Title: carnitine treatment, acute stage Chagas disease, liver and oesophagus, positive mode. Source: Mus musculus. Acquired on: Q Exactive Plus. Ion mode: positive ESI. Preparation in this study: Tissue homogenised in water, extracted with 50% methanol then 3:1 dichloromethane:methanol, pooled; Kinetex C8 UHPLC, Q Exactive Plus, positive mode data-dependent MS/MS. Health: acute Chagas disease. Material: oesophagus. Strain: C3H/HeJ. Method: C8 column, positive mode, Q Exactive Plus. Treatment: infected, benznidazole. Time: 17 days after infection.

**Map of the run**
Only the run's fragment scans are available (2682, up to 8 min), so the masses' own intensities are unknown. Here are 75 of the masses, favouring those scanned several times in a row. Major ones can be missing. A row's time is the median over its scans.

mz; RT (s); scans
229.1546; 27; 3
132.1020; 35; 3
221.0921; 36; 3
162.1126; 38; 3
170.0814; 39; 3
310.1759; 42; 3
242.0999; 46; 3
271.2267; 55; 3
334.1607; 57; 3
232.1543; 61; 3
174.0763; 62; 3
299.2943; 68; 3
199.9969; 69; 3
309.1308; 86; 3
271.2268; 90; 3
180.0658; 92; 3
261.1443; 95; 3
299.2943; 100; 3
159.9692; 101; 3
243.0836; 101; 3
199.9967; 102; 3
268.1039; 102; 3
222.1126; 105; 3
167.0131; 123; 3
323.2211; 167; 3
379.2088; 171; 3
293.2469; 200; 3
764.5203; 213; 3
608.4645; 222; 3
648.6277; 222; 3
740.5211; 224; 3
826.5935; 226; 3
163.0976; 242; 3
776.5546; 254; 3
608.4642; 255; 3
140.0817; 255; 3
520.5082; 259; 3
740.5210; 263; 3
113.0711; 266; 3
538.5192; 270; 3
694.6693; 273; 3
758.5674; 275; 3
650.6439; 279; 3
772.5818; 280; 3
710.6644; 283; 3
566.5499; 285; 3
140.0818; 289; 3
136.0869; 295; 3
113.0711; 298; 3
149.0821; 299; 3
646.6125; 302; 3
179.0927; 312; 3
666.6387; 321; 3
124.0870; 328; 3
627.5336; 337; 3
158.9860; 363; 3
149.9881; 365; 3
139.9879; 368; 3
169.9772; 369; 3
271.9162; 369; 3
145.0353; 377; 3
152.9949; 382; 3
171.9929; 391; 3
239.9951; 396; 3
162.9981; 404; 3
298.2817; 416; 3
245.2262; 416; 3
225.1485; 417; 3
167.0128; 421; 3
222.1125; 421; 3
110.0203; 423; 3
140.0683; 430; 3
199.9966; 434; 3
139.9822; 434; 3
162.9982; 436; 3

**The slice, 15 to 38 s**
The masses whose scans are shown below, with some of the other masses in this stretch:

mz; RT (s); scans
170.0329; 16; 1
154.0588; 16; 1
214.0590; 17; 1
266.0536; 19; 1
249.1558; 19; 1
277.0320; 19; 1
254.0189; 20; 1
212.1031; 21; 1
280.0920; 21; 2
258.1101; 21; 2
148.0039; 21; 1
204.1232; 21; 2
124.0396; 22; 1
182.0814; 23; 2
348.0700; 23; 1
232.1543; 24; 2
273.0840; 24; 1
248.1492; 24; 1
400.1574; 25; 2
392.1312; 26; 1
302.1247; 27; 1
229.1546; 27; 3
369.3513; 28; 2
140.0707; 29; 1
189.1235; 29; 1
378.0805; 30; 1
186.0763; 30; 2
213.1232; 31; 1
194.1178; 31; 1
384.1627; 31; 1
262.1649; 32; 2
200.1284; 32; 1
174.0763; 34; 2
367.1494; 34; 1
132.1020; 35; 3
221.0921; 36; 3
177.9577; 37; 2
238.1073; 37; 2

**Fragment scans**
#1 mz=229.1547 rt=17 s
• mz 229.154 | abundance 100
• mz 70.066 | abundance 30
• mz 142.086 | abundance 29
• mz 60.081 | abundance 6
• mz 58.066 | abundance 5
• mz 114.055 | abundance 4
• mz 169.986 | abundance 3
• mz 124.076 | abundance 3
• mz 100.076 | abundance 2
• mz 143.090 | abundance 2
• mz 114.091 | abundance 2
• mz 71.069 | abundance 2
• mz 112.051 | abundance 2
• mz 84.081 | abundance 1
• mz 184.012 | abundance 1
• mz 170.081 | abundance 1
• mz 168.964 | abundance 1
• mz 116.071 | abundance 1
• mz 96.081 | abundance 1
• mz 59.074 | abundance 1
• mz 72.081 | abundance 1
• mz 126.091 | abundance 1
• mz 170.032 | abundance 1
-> [M]+ of C11H21N2O3; best candidate, uncertain: Tmap, CC(C(=O)N1CCCC1C(=O)[O-])[N+](C)(C)C. Class: Carboxylic acids and derivatives.
Assigned peaks:
- m/z 229.154 precursor
- m/z 142.086 C7H12NO2+ loss of C4H9NO
- m/z 124.076 C7H10NO+ loss of C4H11NO2
- m/z 114.091 C6H12NO+ loss of C5H9NO2
- m/z 114.055 C5H8NO2+ loss of C6H13NO
- m/z 100.076 C5H10NO+ loss of C6H11NO2
- m/z 84.081 C5H10N+ loss of C6H11NO3
- m/z 70.066 C4H8N+ loss of C7H13NO3
- m/z 60.081 C3H10N+ loss of C8H11NO3
- m/z 58.066 C3H8N+ loss of C8H13NO3
Structure candidates for C11H20N2O3 [M]+, most likely first:
- Tmap, CC(C(=O)N1CCCC1C(=O)[O-])[N+](C)(C)C: 0.70
- something else: 0.30

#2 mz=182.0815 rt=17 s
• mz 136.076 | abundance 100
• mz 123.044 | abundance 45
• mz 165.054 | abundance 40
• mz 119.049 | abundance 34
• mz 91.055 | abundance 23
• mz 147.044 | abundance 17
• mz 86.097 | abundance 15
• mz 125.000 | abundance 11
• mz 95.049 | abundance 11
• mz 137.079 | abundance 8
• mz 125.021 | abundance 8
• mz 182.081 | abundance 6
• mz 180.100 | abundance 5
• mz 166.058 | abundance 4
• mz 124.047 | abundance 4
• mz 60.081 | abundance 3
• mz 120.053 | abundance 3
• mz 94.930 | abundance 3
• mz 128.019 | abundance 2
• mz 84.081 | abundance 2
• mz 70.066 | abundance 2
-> Composition C9H12NO3+; not identified further. Class: Carboxylic acids and derivatives.
Assigned peaks:
- m/z 182.081 precursor
- m/z 165.054 C9H9O3+ loss of NH3
- m/z 147.044 C9H7O2+ loss of H2O + NH3
- m/z 136.076 C8H10NO+ loss of CH2O2
- m/z 123.044 C7H7O2+ loss of C2H5NO
- m/z 119.049 C8H7O+ loss of CH5NO2
- m/z 95.049 C6H7O+ loss of C3H5NO2
- m/z 91.055 C7H7+ loss of C2H5NO3

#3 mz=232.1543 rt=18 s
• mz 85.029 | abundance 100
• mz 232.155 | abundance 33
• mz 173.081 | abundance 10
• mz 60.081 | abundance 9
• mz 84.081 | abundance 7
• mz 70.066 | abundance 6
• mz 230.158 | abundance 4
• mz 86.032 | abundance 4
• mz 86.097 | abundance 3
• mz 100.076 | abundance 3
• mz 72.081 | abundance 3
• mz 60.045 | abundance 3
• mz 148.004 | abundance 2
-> Level 3: CAR 4:0 | C11H21NO4 | [M+H]+. Branching and the place of the chain on the backbone are not determined.
Assigned peaks:
- m/z 232.155 precursor
- m/z 173.081 C8H13O4+ loss of C3H9N
- m/z 85.029 C4H5O2+ loss of C7H17NO2
- m/z 84.081 C5H10N+ loss of C6H12O4
- m/z 70.066 C4H8N+ loss of C7H14O4
- m/z 60.081 C3H10N+ loss of C8H12O4

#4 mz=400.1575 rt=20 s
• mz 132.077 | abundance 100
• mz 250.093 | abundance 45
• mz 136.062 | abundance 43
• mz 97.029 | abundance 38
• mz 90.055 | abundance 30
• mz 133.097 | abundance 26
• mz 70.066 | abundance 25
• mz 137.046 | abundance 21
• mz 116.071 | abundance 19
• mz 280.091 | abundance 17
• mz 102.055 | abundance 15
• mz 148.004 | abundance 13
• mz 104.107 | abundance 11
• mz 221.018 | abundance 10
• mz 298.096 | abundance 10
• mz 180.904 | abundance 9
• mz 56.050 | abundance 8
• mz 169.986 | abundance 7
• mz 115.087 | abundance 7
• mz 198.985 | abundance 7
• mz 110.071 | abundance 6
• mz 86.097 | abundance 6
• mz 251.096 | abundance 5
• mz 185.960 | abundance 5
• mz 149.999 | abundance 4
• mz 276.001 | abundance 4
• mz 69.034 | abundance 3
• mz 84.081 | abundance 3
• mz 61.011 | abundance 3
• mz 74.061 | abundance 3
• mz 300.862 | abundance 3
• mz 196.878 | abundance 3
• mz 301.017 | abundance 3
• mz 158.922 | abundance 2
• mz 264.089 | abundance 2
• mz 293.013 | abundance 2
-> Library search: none. No confident formula. Small ions: 133.097 C5H13N2O2+, 116.071 C5H10NO2+, 115.087 C5H11N2O+, 110.071 C5H8N3+, 104.107 C5H14NO+, 102.055 C4H8NO2+, 97.029 C5H5O2+, 90.055 C3H8NO2+, 86.097 C5H12N+, 70.066 C4H8N+, 56.050 C3H6N+. Possible markers: 70.066 (proline immonium).

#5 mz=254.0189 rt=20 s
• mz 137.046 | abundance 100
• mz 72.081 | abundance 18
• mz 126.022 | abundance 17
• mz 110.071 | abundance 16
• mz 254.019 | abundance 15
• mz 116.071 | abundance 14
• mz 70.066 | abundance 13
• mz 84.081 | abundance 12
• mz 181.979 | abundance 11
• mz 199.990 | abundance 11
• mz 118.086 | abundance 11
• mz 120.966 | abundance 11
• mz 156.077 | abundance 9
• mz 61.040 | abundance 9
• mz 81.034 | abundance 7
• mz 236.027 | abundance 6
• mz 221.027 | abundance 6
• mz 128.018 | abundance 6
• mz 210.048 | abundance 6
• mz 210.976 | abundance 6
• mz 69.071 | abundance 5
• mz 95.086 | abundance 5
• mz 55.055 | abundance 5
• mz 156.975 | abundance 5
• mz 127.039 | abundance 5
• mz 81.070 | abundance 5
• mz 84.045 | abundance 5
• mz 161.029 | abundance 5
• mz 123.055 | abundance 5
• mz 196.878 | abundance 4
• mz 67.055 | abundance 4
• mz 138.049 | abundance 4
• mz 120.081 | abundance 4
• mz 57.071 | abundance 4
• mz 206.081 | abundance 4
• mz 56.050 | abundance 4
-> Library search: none. No confident formula.

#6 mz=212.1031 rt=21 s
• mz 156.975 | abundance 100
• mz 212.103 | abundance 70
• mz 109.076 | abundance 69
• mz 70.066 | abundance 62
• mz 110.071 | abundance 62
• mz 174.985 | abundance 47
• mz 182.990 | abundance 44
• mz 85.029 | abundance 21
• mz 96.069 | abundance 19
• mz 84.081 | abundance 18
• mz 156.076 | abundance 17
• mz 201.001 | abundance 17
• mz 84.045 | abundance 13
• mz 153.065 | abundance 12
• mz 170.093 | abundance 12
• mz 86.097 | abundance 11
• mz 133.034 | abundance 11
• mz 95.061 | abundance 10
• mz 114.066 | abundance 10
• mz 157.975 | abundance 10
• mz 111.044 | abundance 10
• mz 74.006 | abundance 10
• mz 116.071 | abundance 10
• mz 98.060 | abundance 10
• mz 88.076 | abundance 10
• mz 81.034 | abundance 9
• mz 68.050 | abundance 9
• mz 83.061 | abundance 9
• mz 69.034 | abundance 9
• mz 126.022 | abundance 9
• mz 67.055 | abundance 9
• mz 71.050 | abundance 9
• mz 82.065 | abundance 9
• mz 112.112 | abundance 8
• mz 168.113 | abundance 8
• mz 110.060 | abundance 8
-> Ion formula probably C9H14N3O3+. This spectrum alone may not be enough to confirm it.
Assigned peaks:
- m/z 212.103 precursor
- m/z 170.093 C7H12N3O2+ loss of C2H2O
- m/z 168.113 C8H14N3O+ loss of CO2
- m/z 156.076 C6H10N3O2+ loss of C3H4O
- m/z 153.065 C7H9N2O2+ loss of C2H5NO
- m/z 116.071 C5H10NO2+ loss of C4H4N2O
- m/z 114.066 C4H8N3O+ loss of C5H6O2
- m/z 112.112 C7H14N+ loss of C2N2O3
- m/z 111.044 C6H7O2+ loss of C3H7N3O
- m/z 110.071 C5H8N3+ loss of C4H6O3
- m/z 110.060 C6H8NO+ loss of C3H6N2O2
- m/z 109.076 C6H9N2+ loss of C3H5NO3
- m/z 98.060 C5H8NO+ loss of C4H6N2O2
- m/z 95.061 C5H7N2+ loss of C4H7NO3
- m/z 88.076 C4H10NO+ loss of C5H4N2O2
- m/z 86.097 C5H12N+ loss of C4H2N2O3
- m/z 85.029 C4H5O2+ loss of C5H9N3O
- m/z 84.081 C5H10N+ loss of C4H4N2O3
- m/z 84.045 C4H6NO+ loss of C5H8N2O2
- m/z 83.061 C4H7N2+ loss of C5H7NO3
- m/z 82.065 C5H8N+ loss of C4H6N2O3
- m/z 81.034 C5H5O+ loss of C4H9N3O2
- m/z 71.050 C4H7O+ loss of C5H7N3O2
- m/z 70.066 C4H8N+ loss of C5H6N2O3
- m/z 69.034 C4H5O+ loss of C5H9N3O2
- m/z 68.050 C4H6N+ loss of C5H8N2O3
- m/z 67.055 C5H7+ loss of C4H7N3O3
Structure candidates for C9H13N3O3 [M+H]+, most likely first:
- N-Acetyl-3-methylhistidine, CC(=O)NC(Cc1cncn1C)C(=O)O: 0.37
- something else: 0.63

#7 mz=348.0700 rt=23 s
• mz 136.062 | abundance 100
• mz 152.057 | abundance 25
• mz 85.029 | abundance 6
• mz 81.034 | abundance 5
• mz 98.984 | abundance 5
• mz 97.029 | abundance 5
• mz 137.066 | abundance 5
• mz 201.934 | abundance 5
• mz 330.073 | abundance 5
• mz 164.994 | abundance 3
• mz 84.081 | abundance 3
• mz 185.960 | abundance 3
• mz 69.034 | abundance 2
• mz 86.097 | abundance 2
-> Level 3: C10H14N5O7P | [M+H]+ | 3'-AMP or isomer | Nc1ncnc2c1ncn2C1OC(CO)C(OP(=O)(O)O)C1O The isomer adenosine 5'-monophosphate (Nc1ncnc2c1ncn2C1OC(COP(=O)(O)O)C(O)C1O) fits about as well. Belongs to Nucleosides, nucleotides, and analogues / Ribonucleoside 3'-phosphates.
Assigned peaks:
- m/z 164.994 C4H6O5P+ loss of C6H9N5O2
- m/z 98.984 H4O4P+
- m/z 97.029 C5H5O2+
- m/z 85.029 C4H5O2+

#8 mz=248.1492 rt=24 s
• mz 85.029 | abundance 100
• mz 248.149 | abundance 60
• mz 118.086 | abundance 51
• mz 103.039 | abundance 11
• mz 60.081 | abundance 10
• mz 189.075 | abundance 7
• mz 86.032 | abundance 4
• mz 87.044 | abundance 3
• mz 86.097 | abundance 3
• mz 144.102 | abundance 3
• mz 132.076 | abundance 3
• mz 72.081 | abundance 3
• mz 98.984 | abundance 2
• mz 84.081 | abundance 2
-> acylcarnitine; CAR 4:0;O; C11H21NO5; [M+H]+. Only the carbons, unsaturation and extra oxygens of the chain are known.
Assigned peaks:
- m/z 248.149 precursor
- m/z 189.075 C8H13O5+ loss of C3H9N
- m/z 118.086 C5H12NO2+ loss of C6H10O3
- m/z 103.039 C4H7O3+ loss of C7H15NO2
- m/z 85.029 C4H5O2+ loss of C7H17NO3
- m/z 60.081 C3H10N+ loss of C8H12O5

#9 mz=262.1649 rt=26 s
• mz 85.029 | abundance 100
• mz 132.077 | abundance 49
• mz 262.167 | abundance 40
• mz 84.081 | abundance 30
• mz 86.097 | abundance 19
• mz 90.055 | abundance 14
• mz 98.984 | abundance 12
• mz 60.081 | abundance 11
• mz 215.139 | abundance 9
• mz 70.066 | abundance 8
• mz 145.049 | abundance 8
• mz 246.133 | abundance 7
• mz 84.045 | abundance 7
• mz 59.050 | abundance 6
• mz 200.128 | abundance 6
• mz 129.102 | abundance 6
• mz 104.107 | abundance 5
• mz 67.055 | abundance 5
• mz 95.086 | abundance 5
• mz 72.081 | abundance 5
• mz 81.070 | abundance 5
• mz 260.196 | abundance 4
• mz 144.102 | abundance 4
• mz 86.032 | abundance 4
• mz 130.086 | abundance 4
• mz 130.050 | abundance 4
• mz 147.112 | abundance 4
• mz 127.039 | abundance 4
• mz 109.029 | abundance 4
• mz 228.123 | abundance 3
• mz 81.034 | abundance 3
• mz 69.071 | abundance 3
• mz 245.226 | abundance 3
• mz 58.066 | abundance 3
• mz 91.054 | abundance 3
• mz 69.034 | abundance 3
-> Level 3: CAR 5:0;O | C12H23NO5 | [M+H]+.
Assigned peaks:
- m/z 262.167 precursor
- m/z 246.133 C11H20NO5+ loss of CH4
- m/z 200.128 C10H18NO3+ loss of C2H6O2
- m/z 145.049 C6H9O4+ loss of C6H15NO
- m/z 144.102 C7H14NO2+ loss of C5H10O3
- m/z 130.086 C6H12NO2+ loss of C6H12O3
- m/z 104.107 C5H14NO+ loss of C7H10O4
- m/z 95.086 C7H11+ loss of C5H13NO5
- m/z 90.055 C3H8NO2+ loss of C9H16O3
- m/z 86.097 C5H12N+ loss of C7H12O5
- m/z 85.029 C4H5O2+ loss of C8H19NO3
- m/z 84.081 C5H10N+ loss of C7H14O5
- m/z 84.045 C4H6NO+ loss of C8H18O4
- m/z 81.070 C6H9+ loss of C6H15NO5
- m/z 72.081 C4H10N+ loss of C8H14O5
- m/z 70.066 C4H8N+ loss of C8H16O5
- m/z 67.055 C5H7+ loss of C7H17NO5
- m/z 60.081 C3H10N+
- m/z 59.050 C3H7O+

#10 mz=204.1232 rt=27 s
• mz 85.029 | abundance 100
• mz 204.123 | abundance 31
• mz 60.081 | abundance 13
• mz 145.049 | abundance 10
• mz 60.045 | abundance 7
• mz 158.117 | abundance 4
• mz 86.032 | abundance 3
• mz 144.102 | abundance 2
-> Acetylcarnitine, C9H18NO4, [M]+, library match (level 2). SMILES O=C(O)CC(C[N+](C)(C)C)OC(C)=O Lipid shorthand: CAR 2:0. Class: Lipids and lipid-like molecules / Fatty Acyls.
Assigned peaks:
- m/z 204.123 precursor
- m/z 145.049 C6H9O4+ loss of C3H9N
- m/z 144.102 C7H14NO2+ loss of C2H4O2
- m/z 85.029 C4H5O2+ acylcarnitine marker
- m/z 60.081 C3H10N+ protonated trimethylamine

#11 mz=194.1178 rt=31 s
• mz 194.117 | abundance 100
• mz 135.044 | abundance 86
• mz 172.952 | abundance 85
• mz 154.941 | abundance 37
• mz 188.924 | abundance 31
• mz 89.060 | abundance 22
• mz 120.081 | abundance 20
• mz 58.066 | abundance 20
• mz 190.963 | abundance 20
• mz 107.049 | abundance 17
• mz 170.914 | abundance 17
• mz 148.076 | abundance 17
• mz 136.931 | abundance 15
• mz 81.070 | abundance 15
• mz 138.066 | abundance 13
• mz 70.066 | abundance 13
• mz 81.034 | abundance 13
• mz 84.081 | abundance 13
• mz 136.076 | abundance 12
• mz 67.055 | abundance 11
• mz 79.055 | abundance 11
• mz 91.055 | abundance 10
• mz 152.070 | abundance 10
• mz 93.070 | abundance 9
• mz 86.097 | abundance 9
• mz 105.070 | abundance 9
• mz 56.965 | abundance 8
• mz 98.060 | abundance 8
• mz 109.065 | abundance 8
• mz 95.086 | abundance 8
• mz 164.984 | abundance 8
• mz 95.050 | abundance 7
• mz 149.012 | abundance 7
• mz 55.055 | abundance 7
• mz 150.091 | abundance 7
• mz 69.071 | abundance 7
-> Ion C11H16NO2+, likely [M+H]+ of C11H15NO2; structure open.
Assigned peaks:
- m/z 194.117 precursor
- m/z 152.070 C8H10NO2+ loss of C3H6
- m/z 150.091 C9H12NO+ loss of C2H4O
- m/z 148.076 C9H10NO+ loss of C2H6O
- m/z 136.076 C8H10NO+ loss of C3H6O
- m/z 135.044 C8H7O2+ loss of C3H9N
- m/z 120.081 C8H10N+ loss of C3H6O2
- m/z 109.065 C7H9O+ loss of C4H7NO
- m/z 107.049 C7H7O+ loss of C4H9NO
- m/z 105.070 C8H9+ loss of C3H7NO2
- m/z 98.060 C5H8NO+ loss of C6H8O
- m/z 95.086 C7H11+ loss of C4H5NO2
- m/z 95.050 C6H7O+ loss of C5H9NO
- m/z 93.070 C7H9+ loss of C4H7NO2
- m/z 91.055 C7H7+ loss of C4H9NO2
- m/z 86.097 C5H12N+ loss of C6H4O2
- m/z 84.081 C5H10N+ loss of C6H6O2
- m/z 81.070 C6H9+ loss of C5H7NO2
- m/z 81.034 C5H5O+ loss of C6H11NO
- m/z 79.055 C6H7+ loss of C5H9NO2
- m/z 70.066 C4H8N+ loss of C7H8O2
- m/z 69.071 C5H9+ loss of C6H7NO2
- m/z 67.055 C5H7+ loss of C6H9NO2
- m/z 58.066 C3H8N+ loss of C8H8O2
- m/z 55.055 C4H7+ loss of C7H9NO2

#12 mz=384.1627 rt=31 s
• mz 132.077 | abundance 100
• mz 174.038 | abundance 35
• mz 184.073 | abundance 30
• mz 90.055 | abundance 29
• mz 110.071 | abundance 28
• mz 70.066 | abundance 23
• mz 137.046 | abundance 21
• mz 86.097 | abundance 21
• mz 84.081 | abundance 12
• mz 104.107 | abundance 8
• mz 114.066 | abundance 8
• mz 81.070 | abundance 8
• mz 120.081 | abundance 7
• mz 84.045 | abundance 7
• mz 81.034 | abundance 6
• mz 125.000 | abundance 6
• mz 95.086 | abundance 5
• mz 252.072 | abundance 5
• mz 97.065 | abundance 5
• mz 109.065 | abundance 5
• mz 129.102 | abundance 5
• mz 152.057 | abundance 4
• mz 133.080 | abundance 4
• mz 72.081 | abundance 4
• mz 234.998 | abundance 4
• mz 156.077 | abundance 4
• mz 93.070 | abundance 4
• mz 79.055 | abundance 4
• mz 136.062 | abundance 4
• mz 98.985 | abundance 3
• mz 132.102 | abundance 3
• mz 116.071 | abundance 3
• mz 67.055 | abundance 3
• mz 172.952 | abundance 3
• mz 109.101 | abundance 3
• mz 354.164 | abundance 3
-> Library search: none. No confident formula. Small ions: 120.081 C8H10N+, 114.066 C4H8N3O+, 110.071 C5H8N3+, 104.107 C5H14NO+, 97.065 C6H9O+, 95.086 C7H11+, 90.055 C3H8NO2+, 86.097 C5H12N+, 84.081 C5H10N+, 84.045 C4H6NO+, 81.070 C6H9+, 81.034 C5H5O+, 70.066 C4H8N+. Possible markers: 110.071 (histidine immonium), 70.066 (proline immonium).

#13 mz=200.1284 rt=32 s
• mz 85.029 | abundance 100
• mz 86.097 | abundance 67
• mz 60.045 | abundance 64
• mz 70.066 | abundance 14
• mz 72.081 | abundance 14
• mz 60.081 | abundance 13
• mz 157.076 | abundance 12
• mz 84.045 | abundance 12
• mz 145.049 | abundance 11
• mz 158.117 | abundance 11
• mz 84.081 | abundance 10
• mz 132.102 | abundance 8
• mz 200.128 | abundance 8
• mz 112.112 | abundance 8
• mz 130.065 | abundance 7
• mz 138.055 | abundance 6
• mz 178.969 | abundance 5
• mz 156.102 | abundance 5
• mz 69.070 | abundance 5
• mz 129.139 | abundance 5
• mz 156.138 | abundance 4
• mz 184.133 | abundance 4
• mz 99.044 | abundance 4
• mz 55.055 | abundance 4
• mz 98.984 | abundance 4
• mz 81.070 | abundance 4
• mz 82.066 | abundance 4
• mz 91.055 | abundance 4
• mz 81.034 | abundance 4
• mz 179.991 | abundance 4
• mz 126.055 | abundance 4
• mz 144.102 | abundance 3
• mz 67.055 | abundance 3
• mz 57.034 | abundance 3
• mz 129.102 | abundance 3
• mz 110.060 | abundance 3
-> Composition C10H18NO3+; not identified further.
Assigned peaks:
- m/z 200.128 precursor
- m/z 158.117 C8H16NO2+ loss of C2H2O
- m/z 156.138 C9H18NO+ loss of CO2
- m/z 156.102 C8H14NO2+ loss of C2H4O
- m/z 138.055 C7H8NO2+
- m/z 132.102 C6H14NO2+ loss of C4H4O
- m/z 130.065 C9H8N+
- m/z 112.112 C7H14N+ loss of C3H4O3
- m/z 99.044 C5H7O2+ loss of C5H11NO
- m/z 86.097 C5H12N+ loss of C5H6O3
- m/z 85.029 C4H5O2+ loss of C6H13NO
- m/z 84.081 C5H10N+ loss of C5H8O3
- m/z 84.045 C4H6NO+ loss of C6H12O2
- m/z 72.081 C4H10N+ loss of C6H8O3
- m/z 70.066 C4H8N+ loss of C6H10O3
- m/z 69.070 C5H9+ loss of C5H9NO3
- m/z 60.081 C3H10N+ loss of C7H8O3
- m/z 60.045 C2H6NO+ loss of C8H12O2
- m/z 55.055 C4H7+ loss of C6H11NO3

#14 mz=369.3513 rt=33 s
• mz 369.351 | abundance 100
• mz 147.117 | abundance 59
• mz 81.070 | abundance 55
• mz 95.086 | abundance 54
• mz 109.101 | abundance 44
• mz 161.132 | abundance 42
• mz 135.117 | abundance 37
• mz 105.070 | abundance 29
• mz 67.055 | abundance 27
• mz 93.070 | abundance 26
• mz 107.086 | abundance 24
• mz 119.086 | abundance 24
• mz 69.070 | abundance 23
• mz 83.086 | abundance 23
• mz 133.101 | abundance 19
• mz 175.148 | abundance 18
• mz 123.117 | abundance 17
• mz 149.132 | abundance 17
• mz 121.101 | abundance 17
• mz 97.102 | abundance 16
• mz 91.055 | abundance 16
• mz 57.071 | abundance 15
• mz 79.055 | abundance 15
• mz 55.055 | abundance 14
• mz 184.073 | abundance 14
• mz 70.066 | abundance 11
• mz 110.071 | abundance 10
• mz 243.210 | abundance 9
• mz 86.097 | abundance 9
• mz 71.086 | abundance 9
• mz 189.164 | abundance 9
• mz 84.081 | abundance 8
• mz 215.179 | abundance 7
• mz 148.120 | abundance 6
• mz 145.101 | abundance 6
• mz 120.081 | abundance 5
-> Level 4: C27H45+.
Assigned peaks:
- m/z 369.351 precursor
- m/z 243.210 C18H27+ loss of C9H18
- m/z 215.179 C16H23+ loss of C11H22
- m/z 189.164 C14H21+ loss of C13H24
- m/z 175.148 C13H19+ loss of C14H26
- m/z 161.132 C12H17+
- m/z 149.132 C11H17+
- m/z 147.117 C11H15+
- m/z 145.101 C11H13+
- m/z 135.117 C10H15+
- m/z 133.101 C10H13+
- m/z 123.117 C9H15+
- m/z 121.101 C9H13+
- m/z 119.086 C9H11+
- m/z 109.101 C8H13+
- m/z 107.086 C8H11+
- m/z 105.070 C8H9+
- m/z 97.102 C7H13+
- m/z 95.086 C7H11+
- m/z 93.070 C7H9+
- m/z 91.055 C7H7+
- m/z 83.086 C6H11+
- m/z 81.070 C6H9+
- m/z 79.055 C6H7+
- m/z 71.086 C5H11+
- m/z 69.070 C5H9+
- m/z 67.055 C5H7+
- m/z 57.071 C4H9+
- m/z 55.055 C4H7+

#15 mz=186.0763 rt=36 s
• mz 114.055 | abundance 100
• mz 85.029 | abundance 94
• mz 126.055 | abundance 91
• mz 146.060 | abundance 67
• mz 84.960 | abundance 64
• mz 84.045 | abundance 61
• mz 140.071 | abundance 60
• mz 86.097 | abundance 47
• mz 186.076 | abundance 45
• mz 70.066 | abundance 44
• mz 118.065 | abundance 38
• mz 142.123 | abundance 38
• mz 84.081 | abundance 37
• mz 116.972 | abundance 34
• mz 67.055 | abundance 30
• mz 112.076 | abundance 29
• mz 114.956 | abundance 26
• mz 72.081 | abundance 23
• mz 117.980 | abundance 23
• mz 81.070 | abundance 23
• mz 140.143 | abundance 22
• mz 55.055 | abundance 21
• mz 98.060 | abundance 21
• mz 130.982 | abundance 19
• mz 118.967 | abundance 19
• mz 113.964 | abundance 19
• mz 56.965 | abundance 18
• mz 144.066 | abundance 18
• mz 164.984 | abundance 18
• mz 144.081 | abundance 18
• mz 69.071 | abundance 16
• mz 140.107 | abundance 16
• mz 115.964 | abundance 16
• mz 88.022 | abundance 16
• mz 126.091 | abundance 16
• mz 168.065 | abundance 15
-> Composition C8H12NO4+; not identified further.
Assigned peaks:
- m/z 186.076 precursor
- m/z 168.065 C8H10NO3+ loss of H2O
- m/z 144.066 C6H10NO3+ loss of C2H2O
- m/z 140.071 C7H10NO2+ loss of CH2O2
- m/z 126.055 C6H8NO2+ loss of C2H4O2
- m/z 114.055 C5H8NO2+ loss of C3H4O2
- m/z 112.076 C6H10NO+ loss of C2H2O3
- m/z 98.060 C5H8NO+ loss of C3H4O3
- m/z 86.097 C5H12N+ loss of C3O4
- m/z 85.029 C4H5O2+ loss of C4H7NO2
- m/z 84.081 C5H10N+ loss of C3H2O4
- m/z 84.045 C4H6NO+ loss of C4H6O3
- m/z 81.070 C6H9+ loss of C2H3NO4
- m/z 72.081 C4H10N+ loss of C4H2O4
- m/z 70.066 C4H8N+ loss of C4H4O4
- m/z 69.071 C5H9+ loss of C3H3NO4
- m/z 67.055 C5H7+ loss of C3H5NO4
- m/z 55.055 C4H7+ loss of C4H5NO4

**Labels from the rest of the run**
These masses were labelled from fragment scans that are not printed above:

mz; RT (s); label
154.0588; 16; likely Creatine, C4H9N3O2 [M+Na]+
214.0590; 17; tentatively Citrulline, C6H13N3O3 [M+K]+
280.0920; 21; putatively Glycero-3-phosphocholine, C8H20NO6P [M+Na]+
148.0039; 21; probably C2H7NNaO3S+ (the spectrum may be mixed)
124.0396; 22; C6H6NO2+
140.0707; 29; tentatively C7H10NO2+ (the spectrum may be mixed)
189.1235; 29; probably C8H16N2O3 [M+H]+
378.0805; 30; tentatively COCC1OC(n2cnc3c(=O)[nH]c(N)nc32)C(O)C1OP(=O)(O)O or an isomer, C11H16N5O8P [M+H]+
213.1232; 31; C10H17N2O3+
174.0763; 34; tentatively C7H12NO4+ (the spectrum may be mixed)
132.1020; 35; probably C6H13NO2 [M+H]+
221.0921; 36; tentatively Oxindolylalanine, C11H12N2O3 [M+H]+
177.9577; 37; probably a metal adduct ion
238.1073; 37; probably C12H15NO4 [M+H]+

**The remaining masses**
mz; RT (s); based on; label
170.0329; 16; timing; probably [M+K]+ of the molecule that gives 154.0588 (likely Creatine)
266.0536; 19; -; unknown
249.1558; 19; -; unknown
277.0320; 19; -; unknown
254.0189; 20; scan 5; unknown
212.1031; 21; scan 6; tentatively C9H14N3O3+
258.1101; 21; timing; probably [M+H]+ of the molecule that gives 280.0920 (putatively Glycero-3-phosphocholine)
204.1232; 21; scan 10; putatively Acetylcarnitine, C9H18NO4 [M]+
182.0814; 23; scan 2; C9H12NO3+
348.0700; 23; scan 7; tentatively 3'-AMP or an isomer, C10H14N5O7P [M+H]+
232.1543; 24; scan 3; CAR 4:0, C11H21NO4 [M+H]+
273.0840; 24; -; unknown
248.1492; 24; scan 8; CAR 4:0;O, C11H21NO5 [M+H]+
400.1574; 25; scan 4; unknown
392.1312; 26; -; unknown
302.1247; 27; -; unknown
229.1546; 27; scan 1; tentatively Tmap, C11H21N2O3 [M]+
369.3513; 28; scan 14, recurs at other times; C27H45+ (perhaps background, or a peak's tail)
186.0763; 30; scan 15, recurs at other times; C8H12NO4+ (perhaps background, or a peak's tail)
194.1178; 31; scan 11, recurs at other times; probably C11H15NO2 [M+H]+ (perhaps background, or a peak's tail)
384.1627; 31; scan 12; unknown
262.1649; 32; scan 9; CAR 5:0;O, C12H23NO5 [M+H]+
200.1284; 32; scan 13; C10H18NO3+
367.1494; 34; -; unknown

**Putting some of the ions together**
- At 16 s, 2 masses probably come from one molecule, likely Creatine (C4H9N3O2): 154.0588 [M+Na]+ and 170.0329 [M+K]+.
- At 21 s, 2 masses probably come from one molecule, putatively Glycero-3-phosphocholine (C8H20NO6P): 280.0920 [M+Na]+ and 258.1101 [M+H]+.